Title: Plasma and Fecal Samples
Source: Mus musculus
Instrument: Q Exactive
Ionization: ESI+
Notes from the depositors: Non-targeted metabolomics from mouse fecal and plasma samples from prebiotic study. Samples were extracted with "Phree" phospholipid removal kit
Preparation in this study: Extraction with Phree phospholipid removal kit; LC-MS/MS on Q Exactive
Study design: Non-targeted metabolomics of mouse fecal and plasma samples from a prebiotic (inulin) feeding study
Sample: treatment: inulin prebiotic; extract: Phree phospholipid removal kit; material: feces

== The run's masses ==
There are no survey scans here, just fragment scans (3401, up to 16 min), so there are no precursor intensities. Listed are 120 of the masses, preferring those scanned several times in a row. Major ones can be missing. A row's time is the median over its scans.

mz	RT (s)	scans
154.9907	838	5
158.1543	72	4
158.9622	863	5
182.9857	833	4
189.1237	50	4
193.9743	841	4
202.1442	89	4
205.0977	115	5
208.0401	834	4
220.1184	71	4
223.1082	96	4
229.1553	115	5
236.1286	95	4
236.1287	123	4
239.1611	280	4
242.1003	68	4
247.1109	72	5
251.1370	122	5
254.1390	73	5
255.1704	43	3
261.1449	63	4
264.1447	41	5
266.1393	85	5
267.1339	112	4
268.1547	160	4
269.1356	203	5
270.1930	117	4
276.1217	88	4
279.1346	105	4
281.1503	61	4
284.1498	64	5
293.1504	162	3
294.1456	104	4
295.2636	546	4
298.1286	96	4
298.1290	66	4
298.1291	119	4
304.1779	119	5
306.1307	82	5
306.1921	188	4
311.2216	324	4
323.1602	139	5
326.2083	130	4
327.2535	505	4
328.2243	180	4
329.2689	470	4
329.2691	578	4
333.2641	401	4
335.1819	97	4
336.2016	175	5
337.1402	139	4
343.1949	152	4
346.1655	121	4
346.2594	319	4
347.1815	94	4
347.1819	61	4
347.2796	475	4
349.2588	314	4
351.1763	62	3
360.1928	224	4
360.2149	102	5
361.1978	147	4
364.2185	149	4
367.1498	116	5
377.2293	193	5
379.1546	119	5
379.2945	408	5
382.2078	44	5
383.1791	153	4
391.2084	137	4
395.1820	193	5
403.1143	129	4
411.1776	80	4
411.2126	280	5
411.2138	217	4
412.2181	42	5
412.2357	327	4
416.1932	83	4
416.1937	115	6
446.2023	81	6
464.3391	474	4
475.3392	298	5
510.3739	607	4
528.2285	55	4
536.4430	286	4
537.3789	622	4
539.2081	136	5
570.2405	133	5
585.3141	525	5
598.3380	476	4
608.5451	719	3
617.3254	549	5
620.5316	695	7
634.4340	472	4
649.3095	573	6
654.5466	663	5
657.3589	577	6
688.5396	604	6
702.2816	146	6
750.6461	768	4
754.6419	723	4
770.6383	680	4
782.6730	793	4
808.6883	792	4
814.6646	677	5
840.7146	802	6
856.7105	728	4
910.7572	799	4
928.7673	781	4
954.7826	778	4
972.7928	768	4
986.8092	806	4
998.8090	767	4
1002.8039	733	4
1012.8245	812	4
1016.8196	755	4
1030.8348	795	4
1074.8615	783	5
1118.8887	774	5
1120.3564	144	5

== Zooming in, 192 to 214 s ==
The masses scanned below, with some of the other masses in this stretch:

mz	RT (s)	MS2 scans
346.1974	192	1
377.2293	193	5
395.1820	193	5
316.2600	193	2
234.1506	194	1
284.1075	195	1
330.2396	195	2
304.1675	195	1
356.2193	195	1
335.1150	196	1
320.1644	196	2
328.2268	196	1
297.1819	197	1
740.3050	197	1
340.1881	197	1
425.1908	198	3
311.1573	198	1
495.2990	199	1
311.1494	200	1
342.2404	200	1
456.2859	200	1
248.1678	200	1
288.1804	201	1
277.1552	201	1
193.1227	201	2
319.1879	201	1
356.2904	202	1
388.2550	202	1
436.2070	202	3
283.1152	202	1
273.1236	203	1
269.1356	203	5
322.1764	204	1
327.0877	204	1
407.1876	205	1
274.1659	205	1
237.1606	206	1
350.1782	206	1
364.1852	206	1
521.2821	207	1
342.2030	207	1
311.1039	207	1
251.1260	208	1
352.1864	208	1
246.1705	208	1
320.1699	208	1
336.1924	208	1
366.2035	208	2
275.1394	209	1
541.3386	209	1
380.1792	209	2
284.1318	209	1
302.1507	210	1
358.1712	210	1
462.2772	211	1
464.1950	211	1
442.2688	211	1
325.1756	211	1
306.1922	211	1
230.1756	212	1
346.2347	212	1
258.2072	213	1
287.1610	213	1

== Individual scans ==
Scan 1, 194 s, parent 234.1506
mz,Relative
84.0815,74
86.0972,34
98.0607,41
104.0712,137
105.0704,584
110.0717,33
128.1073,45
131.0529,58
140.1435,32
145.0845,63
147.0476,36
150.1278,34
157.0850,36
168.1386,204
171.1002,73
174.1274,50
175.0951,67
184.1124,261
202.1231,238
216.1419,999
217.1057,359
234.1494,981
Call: The ion is C14H20NO2+. (p = 0.97).
Peak formulas, by exact mass: 84.0815 C5H10N+; 98.0607 C5H8NO+; 104.0712 C4H10NO2+; 105.0704 C8H9+; 128.1073 C7H14NO+; 168.1386 C10H18NO+ (C4H2O lost); 174.1274 C12H16N+ (C2H4O2 lost); 184.1124 C13H14N+; 202.1231 C13H16NO+ (CH4O lost); 234.1494 C14H20NO2+ (precursor)

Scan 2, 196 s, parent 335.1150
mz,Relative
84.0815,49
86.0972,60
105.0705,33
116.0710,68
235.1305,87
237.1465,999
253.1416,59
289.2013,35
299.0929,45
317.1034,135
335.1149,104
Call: Small ions: 116.0710 C5H10NO2+, 86.0972 C5H12N+.

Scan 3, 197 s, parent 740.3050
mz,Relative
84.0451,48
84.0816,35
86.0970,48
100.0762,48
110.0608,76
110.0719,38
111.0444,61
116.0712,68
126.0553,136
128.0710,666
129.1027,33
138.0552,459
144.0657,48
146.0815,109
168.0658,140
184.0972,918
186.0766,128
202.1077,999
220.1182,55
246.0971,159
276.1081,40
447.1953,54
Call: Small ions: 146.0815 C6H12NO3+, 138.0552 C7H8NO2+, 128.0710 C6H10NO2+, 126.0553 C6H8NO2+, 116.0712 C5H10NO2+, 111.0444 C6H7O2+, 110.0608 C6H8NO+.

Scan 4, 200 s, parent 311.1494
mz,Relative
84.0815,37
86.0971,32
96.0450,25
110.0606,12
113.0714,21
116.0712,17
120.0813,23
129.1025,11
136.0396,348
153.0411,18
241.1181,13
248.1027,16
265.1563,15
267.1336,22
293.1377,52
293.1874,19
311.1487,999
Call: Small ions: 120.0813 C8H10N+, 113.0714 C5H9N2O+, 96.0450 C5H6NO+, 86.0971 C5H12N+, 84.0815 C5H10N+.

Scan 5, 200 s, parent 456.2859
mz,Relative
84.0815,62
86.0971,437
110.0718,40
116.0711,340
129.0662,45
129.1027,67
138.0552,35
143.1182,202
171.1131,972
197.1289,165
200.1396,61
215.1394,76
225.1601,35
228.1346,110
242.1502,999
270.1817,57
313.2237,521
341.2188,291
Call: Small ions: 143.1182 C7H15N2O+, 129.1027 C6H13N2O+, 116.0711 C5H10NO2+, 86.0971 C5H12N+, 84.0815 C5H10N+.

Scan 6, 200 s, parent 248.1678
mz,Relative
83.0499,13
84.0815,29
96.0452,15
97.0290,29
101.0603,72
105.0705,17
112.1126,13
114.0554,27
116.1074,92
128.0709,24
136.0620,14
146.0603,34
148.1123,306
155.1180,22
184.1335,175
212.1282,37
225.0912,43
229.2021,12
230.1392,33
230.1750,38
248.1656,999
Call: Small ions: 116.1074 C6H14NO+, 101.0603 C5H9O2+, 84.0815 C5H10N+. Candidate ion formulas, none certain: C12H26NO2S+ 0.36.

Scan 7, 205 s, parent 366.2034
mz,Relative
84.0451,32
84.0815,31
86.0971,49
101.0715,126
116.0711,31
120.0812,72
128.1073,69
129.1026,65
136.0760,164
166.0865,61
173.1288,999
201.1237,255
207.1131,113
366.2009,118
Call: [M+H]+ of C18H27N3O5; a weak lead is Thr-Val-Phe, CC(C)C(NC(=O)C(N)C(C)O)C(=O)NC(Cc1ccccc1)C(=O)O or something close to it. (p = 0.59).
Peak formulas, by exact mass: 86.0971 C5H12N+; 101.0715 C4H9N2O+; 120.0812 C8H10N+; 128.1073 C7H14NO+; 129.1026 C6H13N2O+; 136.0760 C8H10NO+; 166.0865 C9H12NO2+; 173.1288 C8H17N2O2+; 201.1237 C9H17N2O3+; 207.1131 C11H15N2O2+; 366.2009 C18H28N3O5+ (precursor)

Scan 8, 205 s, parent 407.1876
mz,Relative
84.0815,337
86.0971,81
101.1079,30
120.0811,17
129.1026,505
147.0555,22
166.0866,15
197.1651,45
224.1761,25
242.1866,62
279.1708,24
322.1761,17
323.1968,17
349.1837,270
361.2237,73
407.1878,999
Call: Small ions: 129.1026 C6H13N2O+, 101.1079 C5H13N2+, 86.0971 C5H12N+, 84.0815 C5H10N+.

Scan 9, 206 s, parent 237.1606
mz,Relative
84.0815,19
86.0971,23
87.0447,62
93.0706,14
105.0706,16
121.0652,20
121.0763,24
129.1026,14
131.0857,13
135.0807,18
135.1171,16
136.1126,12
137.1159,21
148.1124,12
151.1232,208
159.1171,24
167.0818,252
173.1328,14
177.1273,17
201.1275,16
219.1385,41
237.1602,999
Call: Tentative composition C13H21N2O2+. The call may need more than this one scan. (p = 0.60).
Peak formulas, by exact mass: 84.0815 C5H10N+; 86.0971 C5H12N+; 87.0447 C4H7O2+; 93.0706 C7H9+; 105.0706 C8H9+; 121.0652 C8H9O+; 121.0763 C7H9N2+; 129.1026 C6H13N2O+; 131.0857 C10H11+; 135.0807 C9H11O+; 135.1171 C10H15+; 136.1126 C9H14N+; 148.1124 C10H14N+ (C3H7NO2 lost); 151.1232 C9H15N2+ (C4H6O2 lost); 159.1171 C12H15+ (CH6N2O2 lost); 167.0818 C8H11N2O2+ (C5H10 lost); 177.1273 C12H17O+ (CH4N2O lost); 237.1602 C13H21N2O2+ (precursor)

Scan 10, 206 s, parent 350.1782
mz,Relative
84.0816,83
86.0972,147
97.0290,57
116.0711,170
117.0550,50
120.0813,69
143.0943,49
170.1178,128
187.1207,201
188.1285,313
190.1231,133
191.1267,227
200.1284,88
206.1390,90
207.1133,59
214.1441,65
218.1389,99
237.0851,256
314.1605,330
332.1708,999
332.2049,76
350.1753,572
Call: Small ions: 120.0813 C8H10N+, 117.0550 C5H9O3+, 116.0711 C5H10NO2+, 97.0290 C5H5O2+, 86.0972 C5H12N+, 84.0816 C5H10N+.

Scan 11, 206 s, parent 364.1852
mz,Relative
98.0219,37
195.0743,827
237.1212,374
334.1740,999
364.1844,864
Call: Tentative composition C16H27N3NaO5+. (p = 0.66).
Peak formulas, by exact mass: 195.0743 C7H12N2NaO3+; 237.1212 C10H18N2NaO3+; 334.1740 C15H25N3NaO4+ (CH2O lost); 364.1844 C16H27N3NaO5+ (precursor)

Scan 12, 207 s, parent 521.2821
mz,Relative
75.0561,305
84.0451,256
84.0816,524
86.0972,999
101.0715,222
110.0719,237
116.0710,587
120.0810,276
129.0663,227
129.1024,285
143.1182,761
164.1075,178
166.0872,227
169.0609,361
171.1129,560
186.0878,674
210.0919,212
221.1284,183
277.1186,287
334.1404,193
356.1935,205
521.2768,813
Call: Small ions: 169.0609 C7H9N2O3+, 166.0872 C9H12NO2+, 164.1075 C10H14NO+, 143.1182 C7H15N2O+, 129.0663 C5H9N2O2+, 120.0810 C8H10N+, 116.0710 C5H10NO2+, 101.0715 C4H9N2O+, 86.0972 C5H12N+, 84.0816 C5H10N+, 84.0451 C4H6NO+, 75.0561 C2H7N2O+. Candidate ion formulas, none certain: C22H41N4O10+ 0.11.

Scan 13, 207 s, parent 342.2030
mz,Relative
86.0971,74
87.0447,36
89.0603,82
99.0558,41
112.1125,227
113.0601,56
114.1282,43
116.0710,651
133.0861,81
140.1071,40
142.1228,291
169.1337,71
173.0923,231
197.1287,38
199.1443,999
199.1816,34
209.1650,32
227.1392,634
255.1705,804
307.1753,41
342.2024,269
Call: Likely formula C16H27N3O5 ([M+H]+, ion C16H28N3O5+). (p = 0.77).
Peak formulas, by exact mass: 86.0971 C5H12N+; 89.0603 C4H9O2+; 99.0558 C4H7N2O+; 112.1125 C7H14N+; 113.0601 C6H9O2+; 114.1282 C7H16N+; 116.0710 C5H10NO2+; 133.0861 C6H13O3+; 140.1071 C8H14NO+; 142.1228 C8H16NO+; 169.1337 C9H17N2O+; 173.0923 C7H13N2O3+; 199.1443 C10H19N2O2+; 227.1392 C11H19N2O3+; 255.1705 C13H23N2O3+ (C3H5NO2 lost); 342.2024 C16H28N3O5+ (precursor)

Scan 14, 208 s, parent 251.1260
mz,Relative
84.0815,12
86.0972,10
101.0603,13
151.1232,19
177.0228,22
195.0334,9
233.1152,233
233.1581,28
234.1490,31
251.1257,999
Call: Likely formula C12H20O4 ([M+Na]+, ion C12H20NaO4+). (p = 0.76).
Peak formulas, by exact mass: 101.0603 C5H9O2+; 233.1152 C12H18NaO3+ (H2O lost); 251.1257 C12H20NaO4+ (precursor)

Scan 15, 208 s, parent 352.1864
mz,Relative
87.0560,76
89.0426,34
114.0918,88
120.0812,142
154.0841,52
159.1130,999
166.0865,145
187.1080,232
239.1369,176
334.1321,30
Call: [M+H]+ of C17H25N3O5; a weak lead is Ser-Val-Phe, CC(C)C(NC(=O)C(N)CO)C(=O)NC(Cc1ccccc1)C(=O)O or something close to it. (p = 0.69).
Peak formulas, by exact mass: 87.0560 C3H7N2O+; 114.0918 C6H12NO+; 120.0812 C8H10N+; 159.1130 C7H15N2O2+; 166.0865 C9H12NO2+; 187.1080 C8H15N2O3+

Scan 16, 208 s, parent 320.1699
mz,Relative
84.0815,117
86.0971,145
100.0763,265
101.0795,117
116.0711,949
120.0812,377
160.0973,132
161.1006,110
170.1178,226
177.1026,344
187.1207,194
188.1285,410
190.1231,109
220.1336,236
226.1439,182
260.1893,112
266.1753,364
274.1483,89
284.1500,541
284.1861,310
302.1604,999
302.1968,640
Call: Losses from the precursor: H2O to 302.1604, 2 H2O to 284.1500, C5H8O4 to 188.1285. Small ions: 160.0973 C7H14NO3+, 120.0812 C8H10N+, 116.0711 C5H10NO2+, 100.0763 C5H10NO+, 86.0971 C5H12N+, 84.0815 C5H10N+.

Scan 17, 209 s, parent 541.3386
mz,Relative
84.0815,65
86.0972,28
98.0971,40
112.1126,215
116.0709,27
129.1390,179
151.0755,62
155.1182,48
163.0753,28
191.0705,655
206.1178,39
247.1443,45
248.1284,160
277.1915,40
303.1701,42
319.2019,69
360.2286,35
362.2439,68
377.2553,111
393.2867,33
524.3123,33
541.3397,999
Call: Likely formula C30H44N4O5 ([M+H]+, ion C30H45N4O5+). (p = 0.89).
Peak formulas, by exact mass: 84.0815 C5H10N+; 86.0972 C5H12N+; 98.0971 C6H12N+; 112.1126 C7H14N+; 116.0709 C5H10NO2+; 129.1390 C7H17N2+; 151.0755 C9H11O2+; 155.1182 C8H15N2O+; 163.0753 C10H11O2+; 191.0705 C11H11O3+; 206.1178 C12H16NO2+; 247.1443 C14H19N2O2+; 248.1284 C14H18NO3+; 277.1915 C16H25N2O2+; 303.1701 C17H23N2O3+; 319.2019 C18H27N2O3+; 360.2286 C20H30N3O3+; 362.2439 C20H32N3O3+; 377.2553 C20H33N4O3+; 393.2867 C21H37N4O3+; 524.3123 C30H42N3O5+ (NH3 lost); 541.3397 C30H45N4O5+ (precursor)

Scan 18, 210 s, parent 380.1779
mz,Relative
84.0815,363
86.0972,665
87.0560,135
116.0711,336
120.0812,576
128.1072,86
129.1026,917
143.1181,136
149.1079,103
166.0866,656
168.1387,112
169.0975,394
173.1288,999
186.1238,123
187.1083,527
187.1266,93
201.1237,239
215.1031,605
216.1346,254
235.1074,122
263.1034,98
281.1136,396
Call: Small ions: 168.1387 C10H18NO+, 149.1079 C9H13N2+, 129.1026 C6H13N2O+, 120.0812 C8H10N+, 116.0711 C5H10NO2+, 87.0560 C3H7N2O+, 86.0972 C5H12N+, 84.0815 C5H10N+. Candidate ion formulas, none certain: C13H26N5O8+ 0.27.

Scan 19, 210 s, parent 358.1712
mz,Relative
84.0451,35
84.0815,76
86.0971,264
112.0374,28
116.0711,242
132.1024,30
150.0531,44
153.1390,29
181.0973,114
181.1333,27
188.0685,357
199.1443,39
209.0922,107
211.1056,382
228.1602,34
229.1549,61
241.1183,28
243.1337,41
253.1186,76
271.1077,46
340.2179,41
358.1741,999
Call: Small ions: 153.1390 C9H17N2+, 132.1024 C6H14NO2+, 116.0711 C5H10NO2+, 86.0971 C5H12N+, 84.0815 C5H10N+, 84.0451 C4H6NO+.

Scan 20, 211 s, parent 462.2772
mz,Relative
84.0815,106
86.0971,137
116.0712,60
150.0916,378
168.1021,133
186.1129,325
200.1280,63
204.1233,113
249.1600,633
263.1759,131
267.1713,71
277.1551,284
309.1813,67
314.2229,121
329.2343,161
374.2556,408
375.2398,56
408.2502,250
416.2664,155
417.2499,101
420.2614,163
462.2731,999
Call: Small ions: 150.0916 C9H12NO+, 116.0712 C5H10NO2+, 86.0971 C5H12N+, 84.0815 C5H10N+.

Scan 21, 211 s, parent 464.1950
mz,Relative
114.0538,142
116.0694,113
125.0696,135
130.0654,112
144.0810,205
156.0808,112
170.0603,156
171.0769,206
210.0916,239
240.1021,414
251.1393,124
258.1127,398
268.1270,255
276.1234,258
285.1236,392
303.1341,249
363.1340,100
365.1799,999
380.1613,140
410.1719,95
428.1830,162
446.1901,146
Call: Small ions: 171.0769 C7H11N2O3+, 156.0808 C11H10N+, 144.0810 C10H10N+, 130.0654 C9H8N+.

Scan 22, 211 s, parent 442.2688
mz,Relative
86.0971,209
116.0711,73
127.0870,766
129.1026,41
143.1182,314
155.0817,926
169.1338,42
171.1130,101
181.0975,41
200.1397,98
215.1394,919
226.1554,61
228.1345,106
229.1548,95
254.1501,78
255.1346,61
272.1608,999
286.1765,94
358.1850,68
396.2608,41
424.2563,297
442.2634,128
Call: Likely formula C20H35N5O6 ([M+H]+, ion C20H36N5O6+). (p = 0.98).
Peak formulas, by exact mass: 86.0971 C5H12N+; 116.0711 C5H10NO2+; 127.0870 C6H11N2O+; 129.1026 C6H13N2O+; 143.1182 C7H15N2O+; 155.0817 C7H11N2O2+; 169.1338 C9H17N2O+; 171.1130 C8H15N2O2+; 181.0975 C9H13N2O2+; 200.1397 C9H18N3O2+; 215.1394 C10H19N2O3+; 226.1554 C11H20N3O2+; 228.1345 C10H18N3O3+; 229.1548 C11H21N2O3+; 254.1501 C12H20N3O3+; 255.1346 C12H19N2O4+; 272.1608 C12H22N3O4+; 286.1765 C13H24N3O4+; 396.2608 C19H34N5O4+ (CH2O2 lost); 424.2563 C20H34N5O5+ (H2O lost); 442.2634 C20H36N5O6+ (precursor)

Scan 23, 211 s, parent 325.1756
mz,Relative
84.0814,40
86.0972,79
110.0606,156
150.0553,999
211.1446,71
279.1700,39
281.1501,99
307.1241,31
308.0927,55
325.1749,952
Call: Tentative composition C16H25N2O5+. The call may need more than this one scan. (p = 0.59).
Peak formulas, by exact mass: 86.0972 C5H12N+; 110.0606 C6H8NO+; 150.0553 C8H8NO2+; 211.1446 C11H19N2O2+; 281.1501 C14H21N2O4+ (C2H4O lost); 325.1749 C16H25N2O5+ (precursor)

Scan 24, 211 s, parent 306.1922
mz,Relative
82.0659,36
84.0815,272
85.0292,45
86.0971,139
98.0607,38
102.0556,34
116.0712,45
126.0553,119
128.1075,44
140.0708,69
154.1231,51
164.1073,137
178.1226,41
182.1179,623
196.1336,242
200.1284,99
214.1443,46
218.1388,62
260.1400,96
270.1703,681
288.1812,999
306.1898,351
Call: Tentative composition C14H28NO6+. This ion alone may not settle the call. (p = 0.68).
Peak formulas, by exact mass: 84.0815 C5H10N+; 85.0292 C4H5O2+; 86.0971 C5H12N+; 116.0712 C5H10NO2+; 126.0553 C6H8NO2+; 128.1075 C7H14NO+; 140.0708 C7H10NO2+; 154.1231 C9H16NO+; 164.1073 C10H14NO+; 178.1226 C11H16NO+; 196.1336 C11H18NO2+; 200.1284 C10H18NO3+; 214.1443 C11H20NO3+ (C3H8O3 lost); 218.1388 C10H20NO4+ (C4H8O2 lost); 270.1703 C14H24NO4+ (2 H2O lost); 288.1812 C14H26NO5+ (H2O lost); 306.1898 C14H28NO6+ (precursor)

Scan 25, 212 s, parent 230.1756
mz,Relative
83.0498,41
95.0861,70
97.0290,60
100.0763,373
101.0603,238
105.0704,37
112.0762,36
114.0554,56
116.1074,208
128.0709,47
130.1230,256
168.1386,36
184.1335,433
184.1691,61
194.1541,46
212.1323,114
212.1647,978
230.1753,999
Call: The ion is C12H24NO3+. (p = 1.00).
Peak formulas, by exact mass: 83.0498 C5H7O+; 95.0861 C7H11+; 97.0290 C5H5O2+; 100.0763 C5H10NO+; 101.0603 C5H9O2+; 114.0554 C5H8NO2+; 116.1074 C6H14NO+; 128.0709 C6H10NO2+; 130.1230 C7H16NO+; 184.1335 C10H18NO2+ (C2H6O lost); 194.1541 C12H20NO+ (2 H2O lost); 212.1647 C12H22NO2+ (H2O lost); 230.1753 C12H24NO3+ (precursor)

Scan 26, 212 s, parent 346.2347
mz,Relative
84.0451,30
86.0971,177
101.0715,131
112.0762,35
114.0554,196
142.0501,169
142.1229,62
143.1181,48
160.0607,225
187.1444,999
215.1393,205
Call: Likely formula C16H31N3O5 ([M+H]+, ion C16H32N3O5+). (p = 0.99). Likely class: Polypeptides.
Peak formulas, by exact mass: 86.0971 C5H12N+; 101.0715 C4H9N2O+; 114.0554 C5H8NO2+; 142.0501 C6H8NO3+; 142.1229 C8H16NO+; 143.1181 C7H15N2O+; 160.0607 C6H10NO4+; 187.1444 C9H19N2O2+; 215.1393 C10H19N2O3+

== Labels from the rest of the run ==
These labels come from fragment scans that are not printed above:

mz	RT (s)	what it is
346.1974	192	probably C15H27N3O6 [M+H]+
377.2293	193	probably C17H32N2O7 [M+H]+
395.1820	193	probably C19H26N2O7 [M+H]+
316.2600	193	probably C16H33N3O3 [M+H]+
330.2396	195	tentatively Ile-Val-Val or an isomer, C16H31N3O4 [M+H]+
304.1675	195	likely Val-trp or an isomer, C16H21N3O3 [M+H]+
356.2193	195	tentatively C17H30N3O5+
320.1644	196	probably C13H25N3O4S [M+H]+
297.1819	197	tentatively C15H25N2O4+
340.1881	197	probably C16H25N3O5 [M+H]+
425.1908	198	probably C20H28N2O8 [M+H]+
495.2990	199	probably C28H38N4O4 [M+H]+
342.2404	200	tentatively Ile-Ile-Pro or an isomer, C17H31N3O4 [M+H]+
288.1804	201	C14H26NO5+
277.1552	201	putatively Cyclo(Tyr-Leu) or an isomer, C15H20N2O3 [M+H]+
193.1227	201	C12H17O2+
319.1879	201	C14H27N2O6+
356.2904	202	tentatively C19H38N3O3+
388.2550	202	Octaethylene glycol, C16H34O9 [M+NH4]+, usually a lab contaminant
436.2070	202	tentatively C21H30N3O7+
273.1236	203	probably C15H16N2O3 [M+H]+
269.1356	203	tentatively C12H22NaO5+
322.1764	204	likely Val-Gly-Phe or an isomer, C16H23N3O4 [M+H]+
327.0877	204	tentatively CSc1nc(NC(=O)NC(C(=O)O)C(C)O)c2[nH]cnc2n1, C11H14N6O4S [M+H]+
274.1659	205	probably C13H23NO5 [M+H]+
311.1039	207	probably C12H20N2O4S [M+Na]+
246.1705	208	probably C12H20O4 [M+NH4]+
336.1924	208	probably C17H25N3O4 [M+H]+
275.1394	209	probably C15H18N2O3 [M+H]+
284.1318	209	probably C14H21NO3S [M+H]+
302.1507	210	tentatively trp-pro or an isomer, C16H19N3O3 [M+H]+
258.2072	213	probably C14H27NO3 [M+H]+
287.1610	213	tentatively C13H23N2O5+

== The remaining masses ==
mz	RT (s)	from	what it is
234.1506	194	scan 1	C14H20NO2+
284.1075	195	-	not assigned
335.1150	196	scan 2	not assigned
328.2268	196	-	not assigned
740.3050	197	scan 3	not assigned
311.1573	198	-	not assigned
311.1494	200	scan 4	not assigned
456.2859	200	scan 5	not assigned
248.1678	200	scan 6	not assigned
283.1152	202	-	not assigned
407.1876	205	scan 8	not assigned
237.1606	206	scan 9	tentatively C13H21N2O2+
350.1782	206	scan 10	not assigned
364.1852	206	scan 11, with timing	probably [M+Na]+ of the molecule that gives 342.2030 (C16H27N3O5)
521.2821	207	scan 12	not assigned
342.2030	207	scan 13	probably C16H27N3O5 [M+H]+
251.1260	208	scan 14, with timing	probably [M+Na]+ of the molecule that gives 246.1705 (C12H20O4)
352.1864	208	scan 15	tentatively Ser-Val-Phe or an isomer, C17H25N3O5 [M+H]+
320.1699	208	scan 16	not assigned
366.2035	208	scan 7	tentatively Thr-Val-Phe or an isomer, C18H27N3O5 [M+H]+
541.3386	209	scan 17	probably C30H44N4O5 [M+H]+
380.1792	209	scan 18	not assigned
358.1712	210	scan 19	not assigned
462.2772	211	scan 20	not assigned
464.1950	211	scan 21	not assigned
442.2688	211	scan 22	probably C20H35N5O6 [M+H]+
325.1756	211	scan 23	tentatively C16H25N2O5+
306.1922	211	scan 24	tentatively C14H28NO6+
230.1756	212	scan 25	C12H24NO3+
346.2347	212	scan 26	probably C16H31N3O5 [M+H]+

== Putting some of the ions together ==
- At 207 s, 2 masses probably come from one molecule, C16H27N3O5: 342.2030 [M+H]+ and 364.1852 [M+Na]+.
- At 208 s, 2 masses probably come from one molecule, C12H20O4: 246.1705 [M+NH4]+ and 251.1260 [M+Na]+.